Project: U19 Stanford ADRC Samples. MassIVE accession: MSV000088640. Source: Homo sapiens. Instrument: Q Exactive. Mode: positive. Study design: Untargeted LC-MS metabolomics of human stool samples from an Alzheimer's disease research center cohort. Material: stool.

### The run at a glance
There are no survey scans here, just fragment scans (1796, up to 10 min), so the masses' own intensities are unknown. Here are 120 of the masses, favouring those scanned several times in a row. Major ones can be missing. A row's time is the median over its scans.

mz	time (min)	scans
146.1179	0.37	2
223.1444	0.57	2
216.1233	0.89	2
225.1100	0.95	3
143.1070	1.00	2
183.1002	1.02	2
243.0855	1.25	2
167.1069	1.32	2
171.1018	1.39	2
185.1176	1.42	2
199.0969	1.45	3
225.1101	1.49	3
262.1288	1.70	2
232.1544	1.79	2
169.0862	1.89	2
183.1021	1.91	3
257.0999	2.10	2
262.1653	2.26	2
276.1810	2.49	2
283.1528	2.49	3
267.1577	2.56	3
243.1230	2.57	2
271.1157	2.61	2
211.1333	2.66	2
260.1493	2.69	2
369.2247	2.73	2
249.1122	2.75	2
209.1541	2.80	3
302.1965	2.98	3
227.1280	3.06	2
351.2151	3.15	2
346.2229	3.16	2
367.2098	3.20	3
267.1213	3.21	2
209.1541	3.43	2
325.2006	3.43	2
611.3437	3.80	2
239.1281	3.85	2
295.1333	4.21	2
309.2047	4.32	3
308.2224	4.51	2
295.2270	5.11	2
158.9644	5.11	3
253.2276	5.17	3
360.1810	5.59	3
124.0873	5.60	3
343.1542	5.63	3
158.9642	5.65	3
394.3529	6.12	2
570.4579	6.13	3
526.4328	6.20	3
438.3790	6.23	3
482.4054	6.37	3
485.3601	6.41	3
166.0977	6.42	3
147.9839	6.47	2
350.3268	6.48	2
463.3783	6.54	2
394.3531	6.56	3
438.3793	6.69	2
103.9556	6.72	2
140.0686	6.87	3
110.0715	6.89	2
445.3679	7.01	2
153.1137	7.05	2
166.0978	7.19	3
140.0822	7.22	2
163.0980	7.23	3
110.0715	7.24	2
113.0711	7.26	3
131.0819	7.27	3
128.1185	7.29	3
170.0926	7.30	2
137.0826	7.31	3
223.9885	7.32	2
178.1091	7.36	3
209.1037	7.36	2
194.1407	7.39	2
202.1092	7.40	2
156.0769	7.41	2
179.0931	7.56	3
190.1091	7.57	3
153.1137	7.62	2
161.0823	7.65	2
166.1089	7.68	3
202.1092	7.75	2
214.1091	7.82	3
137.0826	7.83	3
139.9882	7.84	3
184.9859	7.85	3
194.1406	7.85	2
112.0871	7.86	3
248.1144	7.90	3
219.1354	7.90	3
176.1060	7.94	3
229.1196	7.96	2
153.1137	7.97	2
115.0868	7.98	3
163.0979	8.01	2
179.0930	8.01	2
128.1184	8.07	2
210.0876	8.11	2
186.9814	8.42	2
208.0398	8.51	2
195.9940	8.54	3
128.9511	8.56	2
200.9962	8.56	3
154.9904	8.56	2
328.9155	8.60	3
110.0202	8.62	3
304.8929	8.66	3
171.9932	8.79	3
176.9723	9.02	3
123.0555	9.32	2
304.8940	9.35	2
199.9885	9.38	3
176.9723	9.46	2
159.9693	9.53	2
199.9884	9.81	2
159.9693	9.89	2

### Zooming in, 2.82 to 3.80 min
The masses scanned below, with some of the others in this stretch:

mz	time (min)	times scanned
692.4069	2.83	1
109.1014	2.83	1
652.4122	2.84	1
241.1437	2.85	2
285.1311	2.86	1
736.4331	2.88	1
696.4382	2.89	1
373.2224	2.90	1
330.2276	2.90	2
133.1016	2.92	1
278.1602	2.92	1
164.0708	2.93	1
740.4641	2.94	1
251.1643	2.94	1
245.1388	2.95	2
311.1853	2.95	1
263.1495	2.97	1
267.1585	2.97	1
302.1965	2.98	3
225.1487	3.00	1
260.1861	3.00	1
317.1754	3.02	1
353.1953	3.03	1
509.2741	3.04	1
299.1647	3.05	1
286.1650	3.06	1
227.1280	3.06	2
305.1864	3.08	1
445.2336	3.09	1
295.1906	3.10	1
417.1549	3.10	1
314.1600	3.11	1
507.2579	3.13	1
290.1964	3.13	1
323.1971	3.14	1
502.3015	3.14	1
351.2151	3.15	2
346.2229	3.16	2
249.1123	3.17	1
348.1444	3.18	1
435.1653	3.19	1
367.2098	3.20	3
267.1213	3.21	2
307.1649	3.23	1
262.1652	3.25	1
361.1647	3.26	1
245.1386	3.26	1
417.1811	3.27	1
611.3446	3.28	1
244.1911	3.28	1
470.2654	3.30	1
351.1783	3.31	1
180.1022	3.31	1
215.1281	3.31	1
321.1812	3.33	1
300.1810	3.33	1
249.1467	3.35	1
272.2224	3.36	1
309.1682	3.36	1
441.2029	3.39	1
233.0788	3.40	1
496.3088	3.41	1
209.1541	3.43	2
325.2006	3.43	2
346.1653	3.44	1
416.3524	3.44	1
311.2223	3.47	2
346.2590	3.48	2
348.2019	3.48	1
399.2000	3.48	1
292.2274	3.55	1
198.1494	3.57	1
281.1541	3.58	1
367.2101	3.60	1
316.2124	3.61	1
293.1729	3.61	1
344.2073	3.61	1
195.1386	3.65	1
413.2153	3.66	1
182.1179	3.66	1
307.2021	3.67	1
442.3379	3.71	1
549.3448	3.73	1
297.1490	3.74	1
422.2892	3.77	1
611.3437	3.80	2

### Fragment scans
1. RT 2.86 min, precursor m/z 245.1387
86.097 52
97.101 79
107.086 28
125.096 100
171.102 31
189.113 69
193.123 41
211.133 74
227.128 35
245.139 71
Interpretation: Losses from the precursor: H2O to 227.128. Low-mass fragments fit 171.102 C9H15O3+, 125.096 C8H13O+, 107.086 C8H11+, 97.101 C7H13+, 86.097 C5H12N+.

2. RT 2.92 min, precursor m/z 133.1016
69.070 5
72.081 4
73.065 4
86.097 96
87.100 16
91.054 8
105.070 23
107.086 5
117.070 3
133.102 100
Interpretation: Losses from the precursor: C2H4 to 105.070. Low-mass fragments fit 105.070 C8H9+, 91.054 C7H7+.

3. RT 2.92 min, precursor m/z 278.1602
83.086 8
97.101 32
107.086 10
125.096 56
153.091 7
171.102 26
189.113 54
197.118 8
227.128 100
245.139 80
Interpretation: Ion C12H24NO6+, likely [M+NH4]+ of C12H20O6; structure open.

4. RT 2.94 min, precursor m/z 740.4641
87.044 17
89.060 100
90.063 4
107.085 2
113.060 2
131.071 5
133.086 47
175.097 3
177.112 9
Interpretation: Likely HO-PEG16-OH, OCCOCCOCCOCCOCCOCCOCCOCCOCCOCCOCCOCCOCCOCCOCCOCCO (C32H66O17, [M+NH4]+). (p = 0.83). Likely class: Organooxygen compounds.
Peak assignments: 87.044 C4H7O2+ | 89.060 C4H9O2+ | 131.071 C6H11O3+ | 133.086 C6H13O3+ | 177.112 C8H17O4+
Candidates for C32H66O17 [M+NH4]+, with the chance of each: 0.83 HO-PEG16-OH, OCCOCCOCCOCCOCCOCCOCCOCCOCCOCCOCCOCCOCCOCCOCCOCCO | 0.17 something else

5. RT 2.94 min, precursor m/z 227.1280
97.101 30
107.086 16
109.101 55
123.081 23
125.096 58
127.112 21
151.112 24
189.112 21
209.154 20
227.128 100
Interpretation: Composition C12H19O4+; not identified further. (p = 1.00).
Peak assignments: 97.101 C7H13+ | 107.086 C8H11+ | 109.101 C8H13+ | 123.081 C8H11O+ | 125.096 C8H13O+ | 127.112 C8H15O+ | 151.112 C10H15O+ | 189.112 C9H17O4+ | 227.128 C12H19O4+ precursor

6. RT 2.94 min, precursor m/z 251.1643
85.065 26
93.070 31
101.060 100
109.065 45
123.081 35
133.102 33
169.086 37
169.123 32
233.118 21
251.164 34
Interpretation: Ion C15H23O3+, likely [M+H]+ of C15H22O3; structure open. (p = 0.95).
Peak assignments: 85.065 C5H9O+ | 93.070 C7H9+ | 101.060 C5H9O2+ | 109.065 C7H9O+ | 123.081 C8H11O+ | 133.102 C10H13+ | 169.086 C9H13O3+ | 169.123 C10H17O2+ | 251.164 C15H23O3+ precursor

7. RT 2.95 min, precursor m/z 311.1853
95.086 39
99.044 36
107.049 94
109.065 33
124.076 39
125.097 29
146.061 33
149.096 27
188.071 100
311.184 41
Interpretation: Best ion formula, uncertain: C17H27O5+. The call may need more than this one scan. (p = 0.66).
Peak assignments: 95.086 C7H11+ | 99.044 C5H7O2+ | 107.049 C7H7O+ | 109.065 C7H9O+ | 125.097 C8H13O+ | 149.096 C10H13O+ | 311.184 C17H27O5+ precursor

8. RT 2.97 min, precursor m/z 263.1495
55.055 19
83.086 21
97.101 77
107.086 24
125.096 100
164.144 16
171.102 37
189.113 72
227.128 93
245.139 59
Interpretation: Level 3: C12H22O6 | [M+H]+ | MG 9:1;O2 or isomer. Compound class: monoacylglycerol.
Peak assignments: 55.055 C4H7+ | 83.086 C6H11+ | 97.101 C7H13+ | 107.086 C8H11+ | 125.096 C8H13O+ | 171.102 C9H15O3+ | 189.113 C9H17O4+ | 227.128 C12H19O4+ | 245.139 C12H21O5+

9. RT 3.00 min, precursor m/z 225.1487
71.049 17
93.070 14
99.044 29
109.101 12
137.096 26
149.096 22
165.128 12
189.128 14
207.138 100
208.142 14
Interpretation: Composition C13H21O3+; not identified further. (p = 1.00).
Peak assignments: 71.049 C4H7O+ | 93.070 C7H9+ | 99.044 C5H7O2+ | 109.101 C8H13+ | 137.096 C9H13O+ | 149.096 C10H13O+ | 165.128 C11H17O+ | 189.128 C13H17O+ | 207.138 C13H19O2+

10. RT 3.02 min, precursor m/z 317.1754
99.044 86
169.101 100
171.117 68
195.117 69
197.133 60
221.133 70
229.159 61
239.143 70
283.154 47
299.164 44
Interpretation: Composition C19H25O4+; not identified further. (p = 1.00).
Peak assignments: 99.044 C5H7O2+ | 169.101 C13H13+ | 171.117 C13H15+ | 195.117 C15H15+ | 197.133 C15H17+ | 221.133 C17H17+ | 229.159 C16H21O+ | 239.143 C17H19O+ | 299.164 C19H23O3+

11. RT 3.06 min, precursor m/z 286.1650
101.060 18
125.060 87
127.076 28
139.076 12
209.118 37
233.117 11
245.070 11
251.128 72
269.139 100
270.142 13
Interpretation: Composition C14H24NO5+; not identified further. (p = 1.00).
Peak assignments: 101.060 C5H9O2+ | 125.060 C7H9O2+ | 127.076 C7H11O2+ | 139.076 C8H11O2+ | 209.118 C12H17O3+ | 233.117 C14H17O3+ | 251.128 C14H19O4+ | 269.139 C14H21O5+

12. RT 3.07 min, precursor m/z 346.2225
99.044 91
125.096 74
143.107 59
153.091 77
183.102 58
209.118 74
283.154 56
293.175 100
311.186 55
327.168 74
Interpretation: Ion C17H32NO6+, likely [M+NH4]+ of C17H28O6; structure open. (p = 0.95).
Peak assignments: 99.044 C5H7O2+ | 125.096 C8H13O+ | 143.107 C8H15O2+ | 153.091 C9H13O2+ | 183.102 C10H15O3+ | 283.154 C15H23O5+ | 293.175 C17H25O4+ | 311.186 C17H27O5+

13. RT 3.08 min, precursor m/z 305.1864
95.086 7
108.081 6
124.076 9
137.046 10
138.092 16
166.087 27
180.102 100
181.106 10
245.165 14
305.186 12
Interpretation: Composition C17H25N2O3+; not identified further. (p = 0.98).
Peak assignments: 95.086 C7H11+ | 108.081 C7H10N+ | 124.076 C7H10NO+ | 138.092 C8H12NO+ | 166.087 C9H12NO2+ | 180.102 C10H14NO2+ | 245.165 C15H21N2O+ | 305.186 C17H25N2O3+ precursor

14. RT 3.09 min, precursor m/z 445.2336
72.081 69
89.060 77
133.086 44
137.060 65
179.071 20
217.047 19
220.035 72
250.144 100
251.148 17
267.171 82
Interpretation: Tentatively JBIR-94, COc1cc(CCC(=O)NCCCCNC(=O)CCc2ccc(O)c(OC)c2)ccc1O or a related isomer (C24H32N2O6, [M+H]+). (p = 0.51).
Peak assignments: 72.081 C4H10N+ | 137.060 C8H9O2+ | 179.071 C10H11O3+ | 250.144 C14H20NO3+ | 267.171 C14H23N2O3+
Candidates for C24H32N2O6 [M+H]+, with the chance of each: 0.41 JBIR-94, COc1cc(CCC(=O)NCCCCNC(=O)CCc2ccc(O)c(OC)c2)ccc1O | 0.03 COc1ccc(CCC(=O)NCCCCNC(=O)CCc2ccc(OC)c(O)c2)cc1O (in silico) | 0.56 something else

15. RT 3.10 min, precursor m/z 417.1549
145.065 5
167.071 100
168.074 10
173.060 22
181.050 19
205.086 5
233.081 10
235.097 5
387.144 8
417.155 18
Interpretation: Composition C22H25O8+; not identified further. (p = 0.99). Likely class: Furanoid lignans.
Peak assignments: 145.065 C10H9O+ | 167.071 C9H11O3+ | 173.060 C11H9O2+ | 181.050 C9H9O4+ | 205.086 C12H13O3+ | 233.081 C13H13O4+ | 235.097 C13H15O4+ | 387.144 C21H23O7+ | 417.155 C22H25O8+ precursor
Candidates for C22H26O9 [M+H-H2O]+, with the chance of each: 0.34 Ciwujiatone, COc1cc(C(=O)C2COC(c3cc(OC)c(O)c(OC)c3)C2CO)cc(OC)c1O | 0.66 something else

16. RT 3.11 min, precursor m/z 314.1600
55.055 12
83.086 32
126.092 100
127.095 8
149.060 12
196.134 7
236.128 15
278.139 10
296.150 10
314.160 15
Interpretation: Composition C15H24NO6+; not identified further. (p = 0.97). Likely class: Carboxylic acids and derivatives.
Peak assignments: 55.055 C4H7+ | 83.086 C6H11+ | 126.092 C7H12NO+ | 149.060 C9H9O2+ | 196.134 C11H18NO2+ | 236.128 C13H18NO3+ | 278.139 C15H20NO4+ | 296.150 C15H22NO5+ | 314.160 C15H24NO6+ precursor

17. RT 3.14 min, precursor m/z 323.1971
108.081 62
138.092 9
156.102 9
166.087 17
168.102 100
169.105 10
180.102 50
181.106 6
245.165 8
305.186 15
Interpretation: Best ion formula, uncertain: C17H27N2O4+. (p = 0.64).
Peak assignments: 108.081 C7H10N+ | 138.092 C8H12NO+ | 156.102 C8H14NO2+ | 166.087 C9H12NO2+ | 168.102 C9H14NO2+ | 180.102 C10H14NO2+ | 245.165 C15H21N2O+ | 305.186 C17H25N2O3+

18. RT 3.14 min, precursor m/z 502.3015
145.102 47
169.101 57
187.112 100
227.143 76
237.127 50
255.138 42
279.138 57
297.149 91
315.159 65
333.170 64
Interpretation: Ion C25H44NO9+, likely [M+NH4]+ of C25H40O9; structure open. (p = 0.95).
Peak assignments: 145.102 C11H13+ | 169.101 C13H13+ | 187.112 C13H15O+ | 227.143 C16H19O+ | 237.127 C17H17O+ | 255.138 C17H19O2+

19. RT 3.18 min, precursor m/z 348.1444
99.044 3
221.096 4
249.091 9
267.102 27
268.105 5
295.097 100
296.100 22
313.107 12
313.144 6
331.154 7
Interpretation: Ion C18H22NO6+, likely [M+NH4]+ of C18H18O6; structure open. (p = 0.96).
Peak assignments: 249.091 C17H13O2+ | 267.102 C17H15O3+ | 295.097 C18H15O4+ | 313.107 C18H17O5+
Candidates for C18H18O6 [M+NH4]+, with the chance of each: 0.21 O=C(O)CCc1ccc(O)c(-c2cc(CCC(=O)O)ccc2O)c1 | 0.05 2,2-bis(3-hydroxyphenyl)hexanedioic acid, O=C(O)CCCC(C(=O)O)(c1cccc(O)c1)c1cccc(O)c1 | 0.74 something else

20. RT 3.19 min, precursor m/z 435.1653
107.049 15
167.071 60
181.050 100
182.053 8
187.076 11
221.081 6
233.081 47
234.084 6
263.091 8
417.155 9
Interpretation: Ion C22H27O9+, likely [M+H]+ of C22H26O9; structure open. (p = 0.97). Likely class: Furanoid lignans.
Peak assignments: 107.049 C7H7O+ | 167.071 C9H11O3+ | 181.050 C9H9O4+ | 187.076 C12H11O2+ | 221.081 C12H13O4+ | 233.081 C13H13O4+ | 263.091 C14H15O5+ | 417.155 C22H25O8+
Candidates for C22H26O9 [M+H]+, with the chance of each: 0.45 Ciwujiatone, COc1cc(C(=O)C2COC(c3cc(OC)c(O)c(OC)c3)C2CO)cc(OC)c1O | 0.03 COc1cc(C2OCC3C2COC3(O)c2cc(OC)c(O)c(OC)c2)cc(OC)c1O (in silico) | 0.52 something else

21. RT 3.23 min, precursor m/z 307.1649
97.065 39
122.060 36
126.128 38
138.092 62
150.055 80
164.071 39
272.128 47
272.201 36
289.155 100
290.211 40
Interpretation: Best ion formula, uncertain: C16H23N2O4+. A better scan would help confirm this. (p = 0.80).
Peak assignments: 97.065 C6H9O+ | 122.060 C7H8NO+ | 126.128 C8H16N+ | 138.092 C8H12NO+ | 150.055 C8H8NO2+ | 164.071 C9H10NO2+ | 272.128 C16H18NO3+ | 289.155 C16H21N2O3+

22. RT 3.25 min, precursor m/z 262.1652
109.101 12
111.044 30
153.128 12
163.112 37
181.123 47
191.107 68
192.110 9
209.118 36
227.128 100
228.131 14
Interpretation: Ion C12H24NO5+, likely [M+NH4]+ of C12H20O5; structure open. (p = 0.99).
Peak assignments: 109.101 C8H13+ | 111.044 C6H7O2+ | 153.128 C10H17O+ | 163.112 C11H15O+ | 181.123 C11H17O2+ | 191.107 C12H15O2+ | 209.118 C12H17O3+ | 227.128 C12H19O4+

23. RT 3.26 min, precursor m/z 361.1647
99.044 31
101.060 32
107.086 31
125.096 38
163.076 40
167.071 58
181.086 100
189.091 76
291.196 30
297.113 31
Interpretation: Composition C20H25O6+; not identified further. (p = 1.00).
Peak assignments: 99.044 C5H7O2+ | 101.060 C5H9O2+ | 107.086 C8H11+ | 125.096 C8H13O+ | 163.076 C10H11O2+ | 167.071 C9H11O3+ | 181.086 C10H13O3+ | 189.091 C12H13O2+ | 297.113 C18H17O4+

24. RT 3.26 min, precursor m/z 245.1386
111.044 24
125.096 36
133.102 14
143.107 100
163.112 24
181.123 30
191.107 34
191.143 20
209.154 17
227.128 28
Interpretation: Comes out with scan 22, and the two masses fit one molecule, C12H20O5, as [M+NH4]+ there and [M+H]+ here. The ion is then C12H21O5+.
Peak assignments: 111.044 C6H7O2+ | 125.096 C8H13O+ | 133.102 C10H13+ | 143.107 C8H15O2+ | 163.112 C11H15O+ | 181.123 C11H17O2+ | 191.107 C12H15O2+ | 227.128 C12H19O4+

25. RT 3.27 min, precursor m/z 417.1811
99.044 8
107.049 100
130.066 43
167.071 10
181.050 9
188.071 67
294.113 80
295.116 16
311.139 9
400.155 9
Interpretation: Ion C25H25N2O4+, likely [M+H]+ of C25H24N2O4; structure open. (p = 0.95).
Peak assignments: 99.044 C5H7O2+ | 107.049 C7H7O+ | 130.066 C9H8N+ | 167.071 C9H11O3+ | 181.050 C9H9O4+ | 188.071 C11H10NO2+ | 294.113 C18H16NO3+ | 311.139 C18H19N2O3+ | 400.155 C25H22NO4+

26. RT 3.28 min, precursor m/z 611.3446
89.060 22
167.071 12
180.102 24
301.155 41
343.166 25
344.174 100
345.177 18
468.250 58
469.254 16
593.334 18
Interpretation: Ion C33H47N4O7+, likely [M+H]+ of C33H46N4O7; structure open. (p = 0.94). Likely class: Tetrapyrroles and derivatives.
Peak assignments: 167.071 C9H11O3+ | 180.102 C10H14NO2+ | 301.155 C17H21N2O3+ | 343.166 C19H23N2O4+ | 344.174 C19H24N2O4+• | 468.250 C26H34N3O5+ | 593.334 C33H45N4O6+

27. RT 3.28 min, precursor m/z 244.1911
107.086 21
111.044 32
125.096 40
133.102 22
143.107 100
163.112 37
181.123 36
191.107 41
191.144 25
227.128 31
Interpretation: Ion C13H26NO3+, likely [M+NH4]+ of C13H22O3; structure open. (p = 0.95).
Peak assignments: 107.086 C8H11+ | 111.044 C6H7O2+ | 125.096 C8H13O+ | 133.102 C10H13+ | 143.107 C8H15O2+ | 163.112 C11H15O+ | 181.123 C11H17O2+ | 191.144 C13H19O+

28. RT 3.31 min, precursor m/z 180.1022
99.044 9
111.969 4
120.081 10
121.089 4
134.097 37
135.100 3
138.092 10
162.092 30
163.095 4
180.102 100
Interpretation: Composition C10H14NO2+; not identified further. Possibly formed in the source. (p = 1.00).
Peak assignments: 99.044 C5H7O2+ | 120.081 C8H10N+ | 121.089 C8H11N+• | 134.097 C9H12N+ | 138.092 C8H12NO+ | 162.092 C10H12NO+ | 180.102 C10H14NO2+ precursor

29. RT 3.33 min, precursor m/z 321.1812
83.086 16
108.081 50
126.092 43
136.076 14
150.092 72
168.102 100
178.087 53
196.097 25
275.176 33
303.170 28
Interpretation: Ion C17H25N2O4+, likely [M+H]+ of C17H24N2O4; structure open. (p = 0.92).
Peak assignments: 83.086 C6H11+ | 108.081 C7H10N+ | 126.092 C7H12NO+ | 136.076 C8H10NO+ | 150.092 C9H12NO+ | 168.102 C9H14NO2+ | 178.087 C10H12NO2+ | 196.097 C10H14NO3+ | 275.176 C16H23N2O2+ | 303.170 C17H23N2O3+

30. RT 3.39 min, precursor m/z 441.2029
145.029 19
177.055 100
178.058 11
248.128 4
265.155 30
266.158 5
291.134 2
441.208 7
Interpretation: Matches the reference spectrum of Diferuloyl putrescine. Formula C24H28N2O6, ion [M+H]+, structure COc1cc(C=CC(=O)NCCCCNC(=O)C=Cc2ccc(O)c(OC)c2)ccc1O. (Benzenoids / Phenols).
Peak assignments: 145.029 C9H5O2+ | 177.055 C10H9O3+ feruloyl acylium | 248.128 C14H18NO3+ | 265.155 C14H21N2O3+ | 291.134 C15H19N2O4+

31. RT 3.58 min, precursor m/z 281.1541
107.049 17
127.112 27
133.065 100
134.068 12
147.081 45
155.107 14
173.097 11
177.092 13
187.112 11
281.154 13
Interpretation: Composition C19H21O2+; not identified further. (p = 0.98).
Peak assignments: 107.049 C7H7O+ | 127.112 C8H15O+ | 133.065 C9H9O+ | 147.081 C10H11O+ | 155.107 C9H15O2+ | 173.097 C12H13O+ | 177.092 C11H13O2+ | 187.112 C13H15O+ | 281.154 C19H21O2+ precursor

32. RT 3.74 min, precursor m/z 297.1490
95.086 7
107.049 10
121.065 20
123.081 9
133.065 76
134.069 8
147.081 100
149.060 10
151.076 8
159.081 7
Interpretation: Composition C19H21O3+; not identified further. (p = 1.00).
Peak assignments: 95.086 C7H11+ | 107.049 C7H7O+ | 121.065 C8H9O+ | 123.081 C8H11O+ | 133.065 C9H9O+ | 147.081 C10H11O+ | 149.060 C9H9O2+ | 151.076 C9H11O2+ | 159.081 C11H11O+

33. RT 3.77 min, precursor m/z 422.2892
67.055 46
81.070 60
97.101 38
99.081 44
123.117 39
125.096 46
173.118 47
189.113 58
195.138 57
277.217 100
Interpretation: Ion C24H40NO5+, likely [M+NH4]+ of C24H36O5; structure open. (p = 0.81). Likely class: Steroids and steroid derivatives. A better scan would help confirm this.
Peak assignments: 67.055 C5H7+ | 81.070 C6H9+ | 97.101 C7H13+ | 99.081 C6H11O+ | 123.117 C9H15+ | 125.096 C8H13O+ | 173.118 C9H17O3+ | 189.113 C9H17O4+ | 195.138 C12H19O2+ | 277.217 C18H29O2+
Candidates for C24H36O5 [M+NH4]+, with the chance of each: 0.05 3alpha-Hydroxy-1,7-dioxo-5beta-cholan-24-oic Acid, CC(CCC(=O)O)C1CCC2C3C(=O)CC4CC(O)CC(=O)C4(C)C3CCC12C | 0.04 3alpha,11-Dihydroxy-12-oxo-5beta-chol-9(11)-en-24-oic Acid, CC(CCC(=O)O)C1CCC2C3CCC4CC(O)CCC4(C)C3=C(O)C(=O)C12C | 0.03 CC(CC(=O)C(=O)O)C1CCC2C3CCC4CC(O)CCC4(C)C3C(=O)CC12C | 0.03 3a-7,12-diketo-cholanic-acid, CC(CCC(=O)O)C1CCC2C3C(=O)CC4CC(O)CCC4(C)C3CC(=O)C12C | 0.85 something else

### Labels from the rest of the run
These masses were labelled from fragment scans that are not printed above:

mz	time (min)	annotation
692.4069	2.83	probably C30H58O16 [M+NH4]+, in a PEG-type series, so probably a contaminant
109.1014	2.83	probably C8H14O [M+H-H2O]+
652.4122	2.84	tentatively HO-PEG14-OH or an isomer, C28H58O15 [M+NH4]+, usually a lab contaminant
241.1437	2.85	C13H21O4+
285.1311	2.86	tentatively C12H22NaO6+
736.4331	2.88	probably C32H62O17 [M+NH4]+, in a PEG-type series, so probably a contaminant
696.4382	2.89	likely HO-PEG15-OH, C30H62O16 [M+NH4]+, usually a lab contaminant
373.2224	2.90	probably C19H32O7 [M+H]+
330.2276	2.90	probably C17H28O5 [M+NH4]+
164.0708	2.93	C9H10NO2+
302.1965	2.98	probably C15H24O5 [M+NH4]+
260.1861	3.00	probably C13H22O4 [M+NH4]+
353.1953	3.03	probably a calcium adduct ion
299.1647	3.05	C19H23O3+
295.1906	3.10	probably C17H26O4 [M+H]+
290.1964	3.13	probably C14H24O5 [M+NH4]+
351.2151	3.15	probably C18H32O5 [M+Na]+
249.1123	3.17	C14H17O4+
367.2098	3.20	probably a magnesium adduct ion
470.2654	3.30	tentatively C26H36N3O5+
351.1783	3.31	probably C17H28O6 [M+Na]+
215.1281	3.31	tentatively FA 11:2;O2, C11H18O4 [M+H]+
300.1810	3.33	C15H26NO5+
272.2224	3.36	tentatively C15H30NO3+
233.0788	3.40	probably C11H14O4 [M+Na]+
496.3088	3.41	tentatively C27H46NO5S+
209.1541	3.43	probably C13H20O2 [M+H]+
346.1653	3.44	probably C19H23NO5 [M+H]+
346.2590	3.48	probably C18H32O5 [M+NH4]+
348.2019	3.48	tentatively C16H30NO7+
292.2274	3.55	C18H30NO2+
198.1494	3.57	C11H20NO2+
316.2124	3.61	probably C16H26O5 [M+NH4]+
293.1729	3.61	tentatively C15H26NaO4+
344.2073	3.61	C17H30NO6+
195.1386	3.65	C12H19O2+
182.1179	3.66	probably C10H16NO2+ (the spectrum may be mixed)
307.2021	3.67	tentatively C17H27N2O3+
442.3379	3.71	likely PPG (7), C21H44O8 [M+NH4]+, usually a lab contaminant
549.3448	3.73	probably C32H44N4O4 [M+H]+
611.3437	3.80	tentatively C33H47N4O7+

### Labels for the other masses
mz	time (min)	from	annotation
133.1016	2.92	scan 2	not assigned
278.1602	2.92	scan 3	probably C12H20O6 [M+NH4]+
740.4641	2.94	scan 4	likely HO-PEG16-OH, C32H66O17 [M+NH4]+, usually a lab contaminant
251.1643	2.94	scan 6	probably C15H22O3 [M+H]+
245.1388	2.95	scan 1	not assigned
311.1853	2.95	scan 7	tentatively C17H27O5+
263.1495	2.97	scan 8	tentatively MG 9:1;O2 or an isomer, C12H22O6 [M+H]+
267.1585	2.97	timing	probably [M+H-H2O]+ of the molecule that gives 302.1965 (C15H24O5)
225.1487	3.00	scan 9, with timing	probably [M+H-H2O]+ of the molecule that gives 260.1861 (C13H22O4)
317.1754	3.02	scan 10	C19H25O4+
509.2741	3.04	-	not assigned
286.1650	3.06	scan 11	C14H24NO5+
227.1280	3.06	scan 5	C12H19O4+
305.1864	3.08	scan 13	C17H25N2O3+
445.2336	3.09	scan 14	tentatively JBIR-94 or an isomer, C24H32N2O6 [M+H]+
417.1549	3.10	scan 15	C22H25O8+
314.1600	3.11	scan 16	C15H24NO6+
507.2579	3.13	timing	probably [M+Na]+ of the molecule that gives 502.3015 (C25H40O9)
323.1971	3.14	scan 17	tentatively C17H27N2O4+
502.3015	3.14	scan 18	probably C25H40O9 [M+NH4]+
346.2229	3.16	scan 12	probably C17H28O6 [M+NH4]+
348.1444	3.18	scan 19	probably C18H18O6 [M+NH4]+
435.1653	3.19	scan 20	probably C22H26O9 [M+H]+
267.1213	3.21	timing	probably [M+Na]+ of the molecule that gives 245.1386 (C12H20O5)
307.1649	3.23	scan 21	tentatively C16H23N2O4+
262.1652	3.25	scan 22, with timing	probably [M+NH4]+ of the molecule that gives 245.1386 (C12H20O5)
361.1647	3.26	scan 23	C20H25O6+
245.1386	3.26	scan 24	probably C12H20O5 [M+H]+
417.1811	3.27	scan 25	probably C25H24N2O4 [M+H]+
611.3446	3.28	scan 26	probably C33H46N4O7 [M+H]+
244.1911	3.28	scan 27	probably C13H22O3 [M+NH4]+
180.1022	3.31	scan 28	C10H14NO2+
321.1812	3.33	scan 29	probably C17H24N2O4 [M+H]+
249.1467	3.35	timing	probably [M+Na]+ of the molecule that gives 244.1911 (C13H22O3)
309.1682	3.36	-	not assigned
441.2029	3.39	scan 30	putatively Diferuloyl putrescine, C24H28N2O6 [M+H]+
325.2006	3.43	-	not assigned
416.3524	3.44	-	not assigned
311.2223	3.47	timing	probably [M+H-H2O]+ of the molecule that gives 346.2590 (C18H32O5)
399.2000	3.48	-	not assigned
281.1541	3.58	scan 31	C19H21O2+
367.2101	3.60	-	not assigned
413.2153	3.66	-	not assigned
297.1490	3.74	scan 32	C19H21O3+
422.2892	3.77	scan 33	probably C24H36O5 [M+NH4]+

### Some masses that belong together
- At 2.98 min, 2 masses probably come from one molecule, C15H24O5: 302.1965 [M+NH4]+ and 267.1585 [M+H-H2O]+.
- At 3.00 min, 2 masses probably come from one molecule, C13H22O4: 260.1861 [M+NH4]+ and 225.1487 [M+H-H2O]+.
- At 3.14 min, 2 masses probably come from one molecule, C25H40O9: 502.3015 [M+NH4]+ and 507.2579 [M+Na]+.
- At 3.26 min, 3 masses probably come from one molecule, C12H20O5: 245.1386 [M+H]+, 267.1213 [M+Na]+ and 262.1652 [M+NH4]+.
- At 3.28 min, 2 masses probably come from one molecule, C13H22O3: 244.1911 [M+NH4]+ and 249.1467 [M+Na]+.
- At 3.48 min, 2 masses probably come from one molecule, C18H32O5: 346.2590 [M+NH4]+ and 311.2223 [M+H-H2O]+.